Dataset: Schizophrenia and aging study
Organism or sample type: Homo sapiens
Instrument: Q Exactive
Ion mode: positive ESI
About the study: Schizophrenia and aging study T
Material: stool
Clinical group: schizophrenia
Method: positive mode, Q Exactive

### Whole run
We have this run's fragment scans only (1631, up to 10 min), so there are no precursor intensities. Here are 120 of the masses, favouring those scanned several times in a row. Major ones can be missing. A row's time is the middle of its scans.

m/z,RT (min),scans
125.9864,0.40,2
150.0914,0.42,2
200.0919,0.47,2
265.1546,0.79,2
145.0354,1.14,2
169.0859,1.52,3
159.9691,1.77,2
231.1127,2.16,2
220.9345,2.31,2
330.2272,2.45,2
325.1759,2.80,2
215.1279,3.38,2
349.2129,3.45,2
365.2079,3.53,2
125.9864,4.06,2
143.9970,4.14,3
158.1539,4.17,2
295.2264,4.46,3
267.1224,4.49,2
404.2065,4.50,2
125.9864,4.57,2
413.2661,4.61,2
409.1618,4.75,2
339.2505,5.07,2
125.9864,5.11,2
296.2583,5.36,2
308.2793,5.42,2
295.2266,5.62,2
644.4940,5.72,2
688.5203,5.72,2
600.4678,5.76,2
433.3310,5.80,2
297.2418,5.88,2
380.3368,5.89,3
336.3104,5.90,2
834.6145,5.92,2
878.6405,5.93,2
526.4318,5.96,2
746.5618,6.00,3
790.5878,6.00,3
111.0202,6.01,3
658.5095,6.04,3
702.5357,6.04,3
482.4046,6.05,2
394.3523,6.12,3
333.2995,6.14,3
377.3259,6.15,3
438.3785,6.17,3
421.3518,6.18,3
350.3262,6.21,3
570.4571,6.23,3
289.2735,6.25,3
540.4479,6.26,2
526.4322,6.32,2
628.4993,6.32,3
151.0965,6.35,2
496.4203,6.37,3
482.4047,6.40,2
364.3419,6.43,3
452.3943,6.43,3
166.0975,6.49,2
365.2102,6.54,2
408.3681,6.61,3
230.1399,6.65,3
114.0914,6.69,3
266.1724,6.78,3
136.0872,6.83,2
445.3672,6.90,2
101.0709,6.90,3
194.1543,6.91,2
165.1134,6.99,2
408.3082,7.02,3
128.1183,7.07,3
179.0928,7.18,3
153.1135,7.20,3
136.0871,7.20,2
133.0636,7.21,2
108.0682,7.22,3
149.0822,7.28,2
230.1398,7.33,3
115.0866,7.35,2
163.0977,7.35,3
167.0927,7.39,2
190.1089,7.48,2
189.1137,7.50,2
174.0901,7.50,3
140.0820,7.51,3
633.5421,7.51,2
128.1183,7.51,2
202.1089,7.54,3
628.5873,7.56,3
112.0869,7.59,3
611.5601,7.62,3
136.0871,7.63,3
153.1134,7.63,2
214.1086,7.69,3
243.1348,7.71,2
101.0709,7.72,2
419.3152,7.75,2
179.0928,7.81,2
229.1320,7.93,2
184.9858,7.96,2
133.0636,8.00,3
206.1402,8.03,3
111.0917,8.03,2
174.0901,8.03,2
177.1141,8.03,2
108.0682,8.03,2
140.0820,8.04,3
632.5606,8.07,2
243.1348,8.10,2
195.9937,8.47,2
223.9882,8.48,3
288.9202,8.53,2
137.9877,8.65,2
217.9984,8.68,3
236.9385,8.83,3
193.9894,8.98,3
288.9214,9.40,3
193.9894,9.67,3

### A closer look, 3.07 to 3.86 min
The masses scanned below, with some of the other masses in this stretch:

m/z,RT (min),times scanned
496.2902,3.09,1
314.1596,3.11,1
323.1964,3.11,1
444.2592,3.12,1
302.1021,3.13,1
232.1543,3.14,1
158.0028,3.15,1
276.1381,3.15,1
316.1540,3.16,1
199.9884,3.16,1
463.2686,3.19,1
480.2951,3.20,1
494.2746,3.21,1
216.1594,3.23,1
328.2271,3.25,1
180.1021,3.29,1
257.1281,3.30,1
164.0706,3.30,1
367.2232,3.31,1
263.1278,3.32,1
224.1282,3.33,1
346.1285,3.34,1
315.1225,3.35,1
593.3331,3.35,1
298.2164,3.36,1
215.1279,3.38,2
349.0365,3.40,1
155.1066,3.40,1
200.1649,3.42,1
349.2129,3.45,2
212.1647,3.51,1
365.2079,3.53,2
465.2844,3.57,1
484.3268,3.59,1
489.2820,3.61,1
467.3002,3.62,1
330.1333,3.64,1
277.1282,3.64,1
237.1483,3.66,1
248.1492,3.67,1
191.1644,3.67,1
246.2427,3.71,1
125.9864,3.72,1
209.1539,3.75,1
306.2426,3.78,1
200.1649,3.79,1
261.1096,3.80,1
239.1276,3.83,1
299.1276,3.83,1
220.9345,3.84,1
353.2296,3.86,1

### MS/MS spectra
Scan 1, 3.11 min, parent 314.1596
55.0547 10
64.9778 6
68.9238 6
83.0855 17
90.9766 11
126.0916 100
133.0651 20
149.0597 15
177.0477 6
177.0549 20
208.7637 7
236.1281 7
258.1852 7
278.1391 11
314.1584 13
Best ion formula, uncertain: C15H24NO6+. Confidence 0.70.
Annotated peaks:
- m/z 314.1584 precursor
- m/z 278.1391 C15H20NO4+ (loss of 2 H2O)
- m/z 236.1281 C13H18NO3+ (loss of C2H6O3)
- m/z 149.0597 C9H9O2+ (loss of C6H15NO4)
- m/z 133.0651 C9H9O+ (loss of C6H15NO5)
- m/z 126.0916 C7H12NO+ (loss of C8H12O5)
- m/z 83.0855 C6H11+
- m/z 55.0547 C4H7+

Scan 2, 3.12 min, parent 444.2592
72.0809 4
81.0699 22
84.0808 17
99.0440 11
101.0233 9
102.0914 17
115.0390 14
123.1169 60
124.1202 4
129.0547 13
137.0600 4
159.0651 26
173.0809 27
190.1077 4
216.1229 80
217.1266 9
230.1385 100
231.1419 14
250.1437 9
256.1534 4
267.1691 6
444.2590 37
Best ion formula, uncertain: C22H38NO8+. Confidence 0.69.
Structure candidates for C22H37NO8 [M+H]+, most likely first:
- CCOC(=O)CCC(=O)OCCN1C(C)(C)CC(OC(=O)CCC(=O)OC)CC1(C)C (in silico): 12%
- none of these: 88%
Annotated peaks:
- m/z 444.2590 precursor
- m/z 250.1437 C14H20NO3+ (loss of C8H18O5)
- m/z 230.1385 C11H20NO4+
- m/z 216.1229 C10H18NO4+
- m/z 190.1077 C8H16NO4+
- m/z 173.0809 C8H13O4+
- m/z 159.0651 C7H11O4+
- m/z 129.0547 C6H9O3+
- m/z 123.1169 C9H15+
- m/z 115.0390 C5H7O3+
- m/z 102.0914 C5H12NO+
- m/z 101.0233 C4H5O3+
- m/z 99.0440 C5H7O2+
- m/z 84.0808 C5H10N+
- m/z 81.0699 C6H9+

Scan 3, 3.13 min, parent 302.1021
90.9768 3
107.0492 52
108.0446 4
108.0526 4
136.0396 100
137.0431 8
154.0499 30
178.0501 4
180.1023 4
Ion C16H16NO5+, likely [M+H]+ of C16H15NO5; structure open. Confidence 0.98. Class: Benzene and substituted derivatives.
Annotated peaks:
- m/z 178.0501 C9H8NO3+ (loss of C7H8O2)
- m/z 154.0499 C7H8NO3+ (loss of C9H8O2)
- m/z 136.0396 C7H6NO2+ (loss of C9H10O3)
- m/z 108.0446 C6H6NO+ (loss of C10H10O4)
- m/z 107.0492 C7H7O+ (loss of C9H9NO4)

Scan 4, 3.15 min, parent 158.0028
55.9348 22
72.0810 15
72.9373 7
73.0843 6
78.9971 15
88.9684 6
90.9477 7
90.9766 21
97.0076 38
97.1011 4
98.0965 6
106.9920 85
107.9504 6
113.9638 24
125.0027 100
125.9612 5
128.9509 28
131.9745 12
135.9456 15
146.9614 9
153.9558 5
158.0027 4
Unassigned.

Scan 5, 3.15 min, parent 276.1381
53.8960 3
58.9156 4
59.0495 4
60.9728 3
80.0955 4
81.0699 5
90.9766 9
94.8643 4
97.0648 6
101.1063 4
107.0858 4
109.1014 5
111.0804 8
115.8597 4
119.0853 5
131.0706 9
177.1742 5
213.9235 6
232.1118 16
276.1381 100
Best ion formula, uncertain: C19H18NO+.

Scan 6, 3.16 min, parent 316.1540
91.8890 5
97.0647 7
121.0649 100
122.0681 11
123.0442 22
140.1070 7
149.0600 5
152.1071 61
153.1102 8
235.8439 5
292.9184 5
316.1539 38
The ion is C18H22NO4+. Confidence 1.00.
Annotated peaks:
- m/z 316.1539 precursor
- m/z 152.1071 C9H14NO+ (loss of C9H8O3)
- m/z 149.0600 C9H9O2+ (loss of C9H13NO2)
- m/z 140.1070 C8H14NO+ (loss of C10H8O3)
- m/z 123.0442 C7H7O2+ (loss of C11H15NO2)
- m/z 121.0649 C8H9O+ (loss of C10H13NO3)
- m/z 97.0647 C6H9O+

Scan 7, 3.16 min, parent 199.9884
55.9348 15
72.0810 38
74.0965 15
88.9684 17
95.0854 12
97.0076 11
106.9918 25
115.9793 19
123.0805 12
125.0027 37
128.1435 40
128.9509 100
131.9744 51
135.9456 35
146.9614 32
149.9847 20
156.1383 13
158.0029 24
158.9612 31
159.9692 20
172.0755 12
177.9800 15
Likely inorganic or metal-containing ion. Confidence 0.80.

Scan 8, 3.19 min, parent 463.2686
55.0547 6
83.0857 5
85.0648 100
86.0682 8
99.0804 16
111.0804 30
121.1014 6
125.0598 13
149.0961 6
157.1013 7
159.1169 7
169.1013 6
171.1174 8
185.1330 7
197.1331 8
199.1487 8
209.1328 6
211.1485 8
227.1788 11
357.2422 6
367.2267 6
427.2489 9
The ion is C26H39O7+. Confidence 0.98.
Annotated peaks:
- m/z 427.2489 C26H35O5+ (loss of 2 H2O)
- m/z 367.2267 C24H31O3+
- m/z 357.2422 C23H33O3+ (loss of C3H6O4)
- m/z 227.1788 C17H23+
- m/z 211.1485 C16H19+
- m/z 209.1328 C16H17+
- m/z 199.1487 C15H19+
- m/z 197.1331 C15H17+
- m/z 185.1330 C14H17+
- m/z 171.1174 C13H15+
- m/z 169.1013 C13H13+
- m/z 159.1169 C12H15+
- m/z 157.1013 C12H13+
- m/z 149.0961 C10H13O+
- m/z 125.0598 C7H9O2+
- m/z 121.1014 C9H13+
- m/z 111.0804 C7H11O+
- m/z 99.0804 C6H11O+
- m/z 85.0648 C5H9O+
- m/z 83.0857 C6H11+
- m/z 55.0547 C4H7+

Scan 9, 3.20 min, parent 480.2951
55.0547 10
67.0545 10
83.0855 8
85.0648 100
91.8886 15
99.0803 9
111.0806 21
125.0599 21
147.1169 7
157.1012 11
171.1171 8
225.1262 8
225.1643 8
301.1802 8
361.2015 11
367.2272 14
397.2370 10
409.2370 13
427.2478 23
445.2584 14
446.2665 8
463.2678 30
Ion C26H42NO7+, likely [M+NH4]+ of C26H38O7; structure open. Confidence 0.97.
Annotated peaks:
- m/z 463.2678 C26H39O7+ (loss of NH3)
- m/z 445.2584 C26H37O6+ (loss of H2O + NH3)
- m/z 427.2478 C26H35O5+ (loss of 2 H2O + NH3)
- m/z 409.2370 C26H33O4+
- m/z 397.2370 C25H33O4+
- m/z 367.2272 C24H31O3+
- m/z 361.2015 C21H29O5+ (loss of C5H13NO2)
- m/z 301.1802 C19H25O3+ (loss of C7H17NO4)
- m/z 225.1643 C17H21+
- m/z 171.1171 C13H15+
- m/z 157.1012 C12H13+
- m/z 147.1169 C11H15+
- m/z 125.0599 C7H9O2+
- m/z 111.0806 C7H11O+
- m/z 99.0803 C6H11O+
- m/z 85.0648 C5H9O+
- m/z 83.0855 C6H11+
- m/z 67.0545 C5H7+
- m/z 55.0547 C4H7+

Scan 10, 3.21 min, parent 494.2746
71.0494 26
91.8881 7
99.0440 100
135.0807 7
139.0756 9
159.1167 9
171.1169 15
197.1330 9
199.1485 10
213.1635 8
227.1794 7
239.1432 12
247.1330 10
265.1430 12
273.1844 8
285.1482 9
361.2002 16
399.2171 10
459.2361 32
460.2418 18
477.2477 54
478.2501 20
Ion C26H40NO8+, likely [M+NH4]+ of C26H36O8; structure open. Confidence 0.97.
Annotated peaks:
- m/z 477.2477 C26H37O8+ (loss of NH3)
- m/z 399.2171 C24H31O5+
- m/z 361.2002 C21H29O5+ (loss of C5H11NO3)
- m/z 285.1482 C18H21O3+
- m/z 273.1844 C18H25O2+
- m/z 265.1430 C15H21O4+
- m/z 247.1330 C15H19O3+
- m/z 239.1432 C17H19O+
- m/z 227.1794 C17H23+
- m/z 213.1635 C16H21+
- m/z 199.1485 C15H19+
- m/z 197.1330 C15H17+
- m/z 171.1169 C13H15+
- m/z 159.1167 C12H15+
- m/z 139.0756 C8H11O2+
- m/z 135.0807 C9H11O+
- m/z 99.0440 C5H7O2+
- m/z 71.0494 C4H7O+

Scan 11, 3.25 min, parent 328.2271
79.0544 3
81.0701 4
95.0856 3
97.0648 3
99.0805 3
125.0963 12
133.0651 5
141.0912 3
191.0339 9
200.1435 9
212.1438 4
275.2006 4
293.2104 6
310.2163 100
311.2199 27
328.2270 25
Ion C21H30NO2+, likely [M+H]+ of C21H29NO2; structure open. Confidence 0.83.
Structure candidates for C21H29NO2 [M+H]+, most likely first:
- butorphanol, Oc1ccc2c(c1)C13CCCCC1(O)C(C2)N(CC1CCC1)CC3: 36%
- CCCC1CCC(CC)(CC(=O)O)c2[nH]c3c(CC)cccc3c21: 5%
- Cc1cc2c(cc1CO)C(=CC(=O)C1CCCCC1)NC(C)(C)C2: 4%
- CC1(C)CC=C(c2cc(C3(O)CC4CCC(C3)O4)ccc2N)CC1: 3%
- none of these: 52%
Annotated peaks:
- m/z 328.2270 precursor
- m/z 310.2163 C21H28NO+ (loss of H2O)
- m/z 212.1438 C15H18N+ (loss of C6H12O2)
- m/z 200.1435 C14H18N+ (loss of C7H12O2)
- m/z 133.0651 C9H9O+ (loss of C12H21NO)
- m/z 125.0963 C8H13O+
- m/z 81.0701 C6H9+

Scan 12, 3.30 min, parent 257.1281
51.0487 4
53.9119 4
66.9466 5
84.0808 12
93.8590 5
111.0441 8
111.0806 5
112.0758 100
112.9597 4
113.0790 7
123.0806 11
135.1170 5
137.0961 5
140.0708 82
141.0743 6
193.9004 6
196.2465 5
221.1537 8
The ion is C15H17N2O2+. Confidence 1.00.
Annotated peaks:
- m/z 140.0708 C7H10NO2+ (loss of C8H7N)
- m/z 137.0961 C9H13O+ (loss of C6H4N2O)
- m/z 123.0806 C8H11O+ (loss of C7H6N2O)
- m/z 112.0758 C6H10NO+ (loss of C9H7NO)
- m/z 111.0806 C7H11O+ (loss of C8H6N2O)
- m/z 111.0441 C6H7O2+ (loss of C9H10N2)
- m/z 84.0808 C5H10N+ (loss of C10H7NO2)

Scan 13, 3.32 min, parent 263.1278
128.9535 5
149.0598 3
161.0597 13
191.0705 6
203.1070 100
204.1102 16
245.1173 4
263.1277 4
The ion is C15H19O4+. Confidence 1.00.
Annotated peaks:
- m/z 263.1277 precursor
- m/z 245.1173 C15H17O3+ (loss of H2O)
- m/z 203.1070 C13H15O2+ (loss of C2H4O2)
- m/z 191.0705 C11H11O3+ (loss of C4H8O)
- m/z 161.0597 C10H9O2+ (loss of C5H10O2)

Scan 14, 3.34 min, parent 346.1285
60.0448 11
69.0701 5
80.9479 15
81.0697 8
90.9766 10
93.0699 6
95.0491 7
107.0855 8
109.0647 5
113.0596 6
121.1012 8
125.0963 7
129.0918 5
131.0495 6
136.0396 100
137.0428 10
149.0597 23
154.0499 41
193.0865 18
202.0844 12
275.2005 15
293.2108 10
Ion C18H20NO6+, likely [M+H]+ of C18H19NO6; structure open. Confidence 0.91. Class: Benzene and substituted derivatives.
Annotated peaks:
- m/z 193.0865 C11H13O3+ (loss of C7H7NO3)
- m/z 154.0499 C7H8NO3+ (loss of C11H12O3)
- m/z 149.0597 C9H9O2+ (loss of C9H11NO4)
- m/z 136.0396 C7H6NO2+
- m/z 131.0495 C9H7O+
- m/z 129.0918 C7H13O2+
- m/z 125.0963 C8H13O+
- m/z 121.1012 C9H13+
- m/z 113.0596 C6H9O2+
- m/z 109.0647 C7H9O+
- m/z 107.0855 C8H11+
- m/z 95.0491 C6H7O+
- m/z 93.0699 C7H9+
- m/z 81.0697 C6H9+
- m/z 69.0701 C5H9+
- m/z 60.0448 C2H6NO+

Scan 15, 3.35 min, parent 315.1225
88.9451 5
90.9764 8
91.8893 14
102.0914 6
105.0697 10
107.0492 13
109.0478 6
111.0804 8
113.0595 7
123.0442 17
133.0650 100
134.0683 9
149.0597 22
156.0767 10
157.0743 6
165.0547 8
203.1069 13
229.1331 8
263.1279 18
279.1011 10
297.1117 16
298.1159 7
Ion C18H19O5+, likely [M+H]+ of C18H18O5; structure open. Confidence 0.84.
Structure candidates for C18H18O5 [M+H]+, most likely first:
- 5-Hydroxyenterolactone, O=C1OCC(Cc2cccc(O)c2)C1Cc1cc(O)cc(O)c1: 14%
- 6-Hydroxyenterolactone, O=C1OCC(Cc2cccc(O)c2)C1Cc1cc(O)ccc1O: 7%
- 4-Hydroxyenterolactone, O=C1OCC(Cc2cccc(O)c2)C1Cc1ccc(O)c(O)c1: 5%
- none of these: 74%
Annotated peaks:
- m/z 297.1117 C18H17O4+ (loss of H2O)
- m/z 279.1011 C18H15O3+ (loss of 2 H2O)
- m/z 203.1069 C13H15O2+ (loss of C5H4O3)
- m/z 165.0547 C9H9O3+ (loss of C9H10O2)
- m/z 149.0597 C9H9O2+ (loss of C9H10O3)
- m/z 133.0650 C9H9O+ (loss of C9H10O4)
- m/z 123.0442 C7H7O2+ (loss of C11H12O3)
- m/z 113.0595 C6H9O2+
- m/z 111.0804 C7H11O+
- m/z 107.0492 C7H7O+
- m/z 105.0697 C8H9+

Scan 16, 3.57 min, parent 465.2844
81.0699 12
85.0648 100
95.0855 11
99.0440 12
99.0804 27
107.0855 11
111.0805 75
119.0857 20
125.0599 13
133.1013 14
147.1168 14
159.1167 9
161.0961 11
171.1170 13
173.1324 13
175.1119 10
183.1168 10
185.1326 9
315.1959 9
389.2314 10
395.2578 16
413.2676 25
The ion is C26H41O7+. Confidence 0.99.
Annotated peaks:
- m/z 389.2314 C23H33O5+ (loss of C3H8O2)
- m/z 315.1959 C20H27O3+ (loss of C6H14O4)
- m/z 185.1326 C14H17+
- m/z 183.1168 C14H15+
- m/z 175.1119 C12H15O+
- m/z 173.1324 C13H17+
- m/z 171.1170 C13H15+
- m/z 161.0961 C11H13O+
- m/z 159.1167 C12H15+
- m/z 147.1168 C11H15+
- m/z 133.1013 C10H13+
- m/z 125.0599 C7H9O2+
- m/z 119.0857 C9H11+
- m/z 111.0805 C7H11O+
- m/z 107.0855 C8H11+
- m/z 99.0804 C6H11O+
- m/z 99.0440 C5H7O2+
- m/z 95.0855 C7H11+
- m/z 85.0648 C5H9O+
- m/z 81.0699 C6H9+

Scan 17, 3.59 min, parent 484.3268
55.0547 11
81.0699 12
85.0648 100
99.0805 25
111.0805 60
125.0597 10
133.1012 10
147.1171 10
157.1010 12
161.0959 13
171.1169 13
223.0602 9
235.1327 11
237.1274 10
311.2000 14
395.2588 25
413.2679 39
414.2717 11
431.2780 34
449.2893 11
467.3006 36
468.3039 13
The ion is C26H46NO7+. Confidence 0.99.
Annotated peaks:
- m/z 467.3006 C26H43O7+ (loss of NH3)
- m/z 449.2893 C26H41O6+ (loss of H2O + NH3)
- m/z 431.2780 C26H39O5+ (loss of 2 H2O + NH3)
- m/z 413.2679 C26H37O4+
- m/z 395.2588 C26H35O3+
- m/z 237.1274 C17H17O+
- m/z 235.1327 C14H19O3+
- m/z 223.0602 C11H11O5+
- m/z 171.1169 C13H15+
- m/z 161.0959 C11H13O+
- m/z 157.1010 C12H13+
- m/z 147.1171 C11H15+
- m/z 133.1012 C10H13+
- m/z 125.0597 C7H9O2+
- m/z 111.0805 C7H11O+
- m/z 99.0805 C6H11O+
- m/z 85.0648 C5H9O+
- m/z 81.0699 C6H9+
- m/z 55.0547 C4H7+

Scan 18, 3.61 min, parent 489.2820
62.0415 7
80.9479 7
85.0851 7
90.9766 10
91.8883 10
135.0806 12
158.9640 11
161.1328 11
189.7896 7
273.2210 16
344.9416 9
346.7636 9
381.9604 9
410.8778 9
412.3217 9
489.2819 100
The ion is C26H42NaO7+. This ion alone may not settle the call.

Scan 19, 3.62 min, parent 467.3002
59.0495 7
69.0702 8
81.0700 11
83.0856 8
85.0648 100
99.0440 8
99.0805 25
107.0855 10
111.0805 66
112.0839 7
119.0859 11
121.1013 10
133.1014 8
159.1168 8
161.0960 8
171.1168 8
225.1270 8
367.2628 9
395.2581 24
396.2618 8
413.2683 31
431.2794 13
The ion is C26H43O7+. Confidence 0.96.
Annotated peaks:
- m/z 431.2794 C26H39O5+ (loss of 2 H2O)
- m/z 413.2683 C26H37O4+ (loss of 3 H2O)
- m/z 395.2581 C26H35O3+
- m/z 367.2628 C25H35O2+
- m/z 225.1270 C16H17O+
- m/z 171.1168 C13H15+
- m/z 161.0960 C11H13O+
- m/z 159.1168 C12H15+
- m/z 133.1014 C10H13+
- m/z 121.1013 C9H13+
- m/z 119.0859 C9H11+
- m/z 111.0805 C7H11O+
- m/z 107.0855 C8H11+
- m/z 99.0805 C6H11O+
- m/z 99.0440 C5H7O2+
- m/z 85.0648 C5H9O+
- m/z 83.0856 C6H11+
- m/z 81.0700 C6H9+
- m/z 69.0702 C5H9+
- m/z 59.0495 C3H7O+

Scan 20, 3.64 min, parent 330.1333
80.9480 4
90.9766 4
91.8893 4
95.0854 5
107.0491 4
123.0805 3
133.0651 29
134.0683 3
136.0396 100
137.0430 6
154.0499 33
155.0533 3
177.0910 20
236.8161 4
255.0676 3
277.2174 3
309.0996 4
Ion C18H20NO5+, likely [M+H]+ of C18H19NO5; structure open. Confidence 0.98. Class: Benzene and substituted derivatives.
Annotated peaks:
- m/z 177.0910 C11H13O2+ (loss of C7H7NO3)
- m/z 154.0499 C7H8NO3+ (loss of C11H12O2)
- m/z 136.0396 C7H6NO2+ (loss of C11H14O3)
- m/z 133.0651 C9H9O+ (loss of C9H11NO4)
- m/z 95.0854 C7H11+

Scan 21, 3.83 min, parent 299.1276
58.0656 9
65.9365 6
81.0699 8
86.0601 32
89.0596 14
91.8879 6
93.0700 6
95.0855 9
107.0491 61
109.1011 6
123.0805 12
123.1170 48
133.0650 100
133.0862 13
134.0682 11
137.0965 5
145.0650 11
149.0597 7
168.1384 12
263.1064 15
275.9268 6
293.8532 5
Best ion formula, uncertain: C18H19O4+. Possibly formed in the source. Confidence 0.61.
Annotated peaks:
- m/z 263.1064 C18H15O2+ (loss of 2 H2O)
- m/z 149.0597 C9H9O2+ (loss of C9H10O2)
- m/z 145.0650 C10H9O+ (loss of C8H10O3)
- m/z 137.0965 C9H13O+ (loss of C9H6O3)
- m/z 133.0650 C9H9O+ (loss of C9H10O3)
- m/z 123.0805 C8H11O+ (loss of C10H8O3)
- m/z 109.1011 C8H13+ (loss of C10H6O4)
- m/z 107.0491 C7H7O+ (loss of C11H12O3)
- m/z 95.0855 C7H11+
- m/z 93.0700 C7H9+
- m/z 81.0699 C6H9+

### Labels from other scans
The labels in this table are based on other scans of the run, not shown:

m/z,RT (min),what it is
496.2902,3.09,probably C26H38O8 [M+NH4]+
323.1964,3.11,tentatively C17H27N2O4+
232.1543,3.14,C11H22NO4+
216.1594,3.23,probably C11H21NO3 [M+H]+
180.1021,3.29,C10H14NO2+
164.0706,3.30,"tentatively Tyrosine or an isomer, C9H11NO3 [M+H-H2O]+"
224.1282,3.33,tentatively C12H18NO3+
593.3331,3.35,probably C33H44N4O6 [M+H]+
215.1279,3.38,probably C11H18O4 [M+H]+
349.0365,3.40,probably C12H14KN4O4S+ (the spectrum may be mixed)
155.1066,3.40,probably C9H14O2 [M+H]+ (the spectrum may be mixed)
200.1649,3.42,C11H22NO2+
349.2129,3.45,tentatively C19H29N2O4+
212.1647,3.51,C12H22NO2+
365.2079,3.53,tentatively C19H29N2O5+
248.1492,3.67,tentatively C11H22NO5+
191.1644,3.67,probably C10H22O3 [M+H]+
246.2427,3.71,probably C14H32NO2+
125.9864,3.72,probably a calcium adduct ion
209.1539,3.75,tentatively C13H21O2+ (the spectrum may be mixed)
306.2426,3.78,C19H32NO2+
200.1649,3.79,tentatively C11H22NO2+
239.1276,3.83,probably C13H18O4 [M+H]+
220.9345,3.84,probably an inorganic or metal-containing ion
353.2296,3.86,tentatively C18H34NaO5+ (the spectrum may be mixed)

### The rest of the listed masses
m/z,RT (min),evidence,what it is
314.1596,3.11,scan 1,tentatively C15H24NO6+
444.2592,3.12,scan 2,tentatively C22H38NO8+
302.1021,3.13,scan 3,probably C16H15NO5 [M+H]+
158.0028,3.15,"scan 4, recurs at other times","no label (perhaps background, or a peak's tail)"
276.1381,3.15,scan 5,tentatively C19H18NO+
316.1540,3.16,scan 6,C18H22NO4+
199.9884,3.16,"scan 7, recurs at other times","probably an inorganic or metal-containing ion (perhaps background, or a peak's tail)"
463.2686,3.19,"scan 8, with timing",probably [M+H]+ of the molecule that gives 480.2951 (C26H38O7)
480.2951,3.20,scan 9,probably C26H38O7 [M+NH4]+
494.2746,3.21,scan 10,probably C26H36O8 [M+NH4]+
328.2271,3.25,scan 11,probably C21H29NO2 [M+H]+
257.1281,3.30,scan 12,C15H17N2O2+
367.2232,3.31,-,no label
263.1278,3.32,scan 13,C15H19O4+
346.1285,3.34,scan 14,probably C18H19NO6 [M+H]+
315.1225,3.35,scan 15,probably C18H18O5 [M+H]+
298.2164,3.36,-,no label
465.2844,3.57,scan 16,C26H41O7+
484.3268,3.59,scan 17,C26H46NO7+
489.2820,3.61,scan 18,probably C26H42NaO7+
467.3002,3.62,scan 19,C26H43O7+
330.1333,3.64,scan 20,probably C18H19NO5 [M+H]+
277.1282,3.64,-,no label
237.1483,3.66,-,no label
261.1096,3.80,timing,probably [M+Na]+ of the molecule that gives 239.1276 (C13H18O4)
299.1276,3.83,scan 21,tentatively C18H19O4+

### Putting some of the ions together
- At 3.20 min, 2 masses probably come from one molecule, C26H38O7: 480.2951 [M+NH4]+ and 463.2686 [M+H]+.
- At 3.83 min, 2 masses probably come from one molecule, C13H18O4: 239.1276 [M+H]+ and 261.1096 [M+Na]+.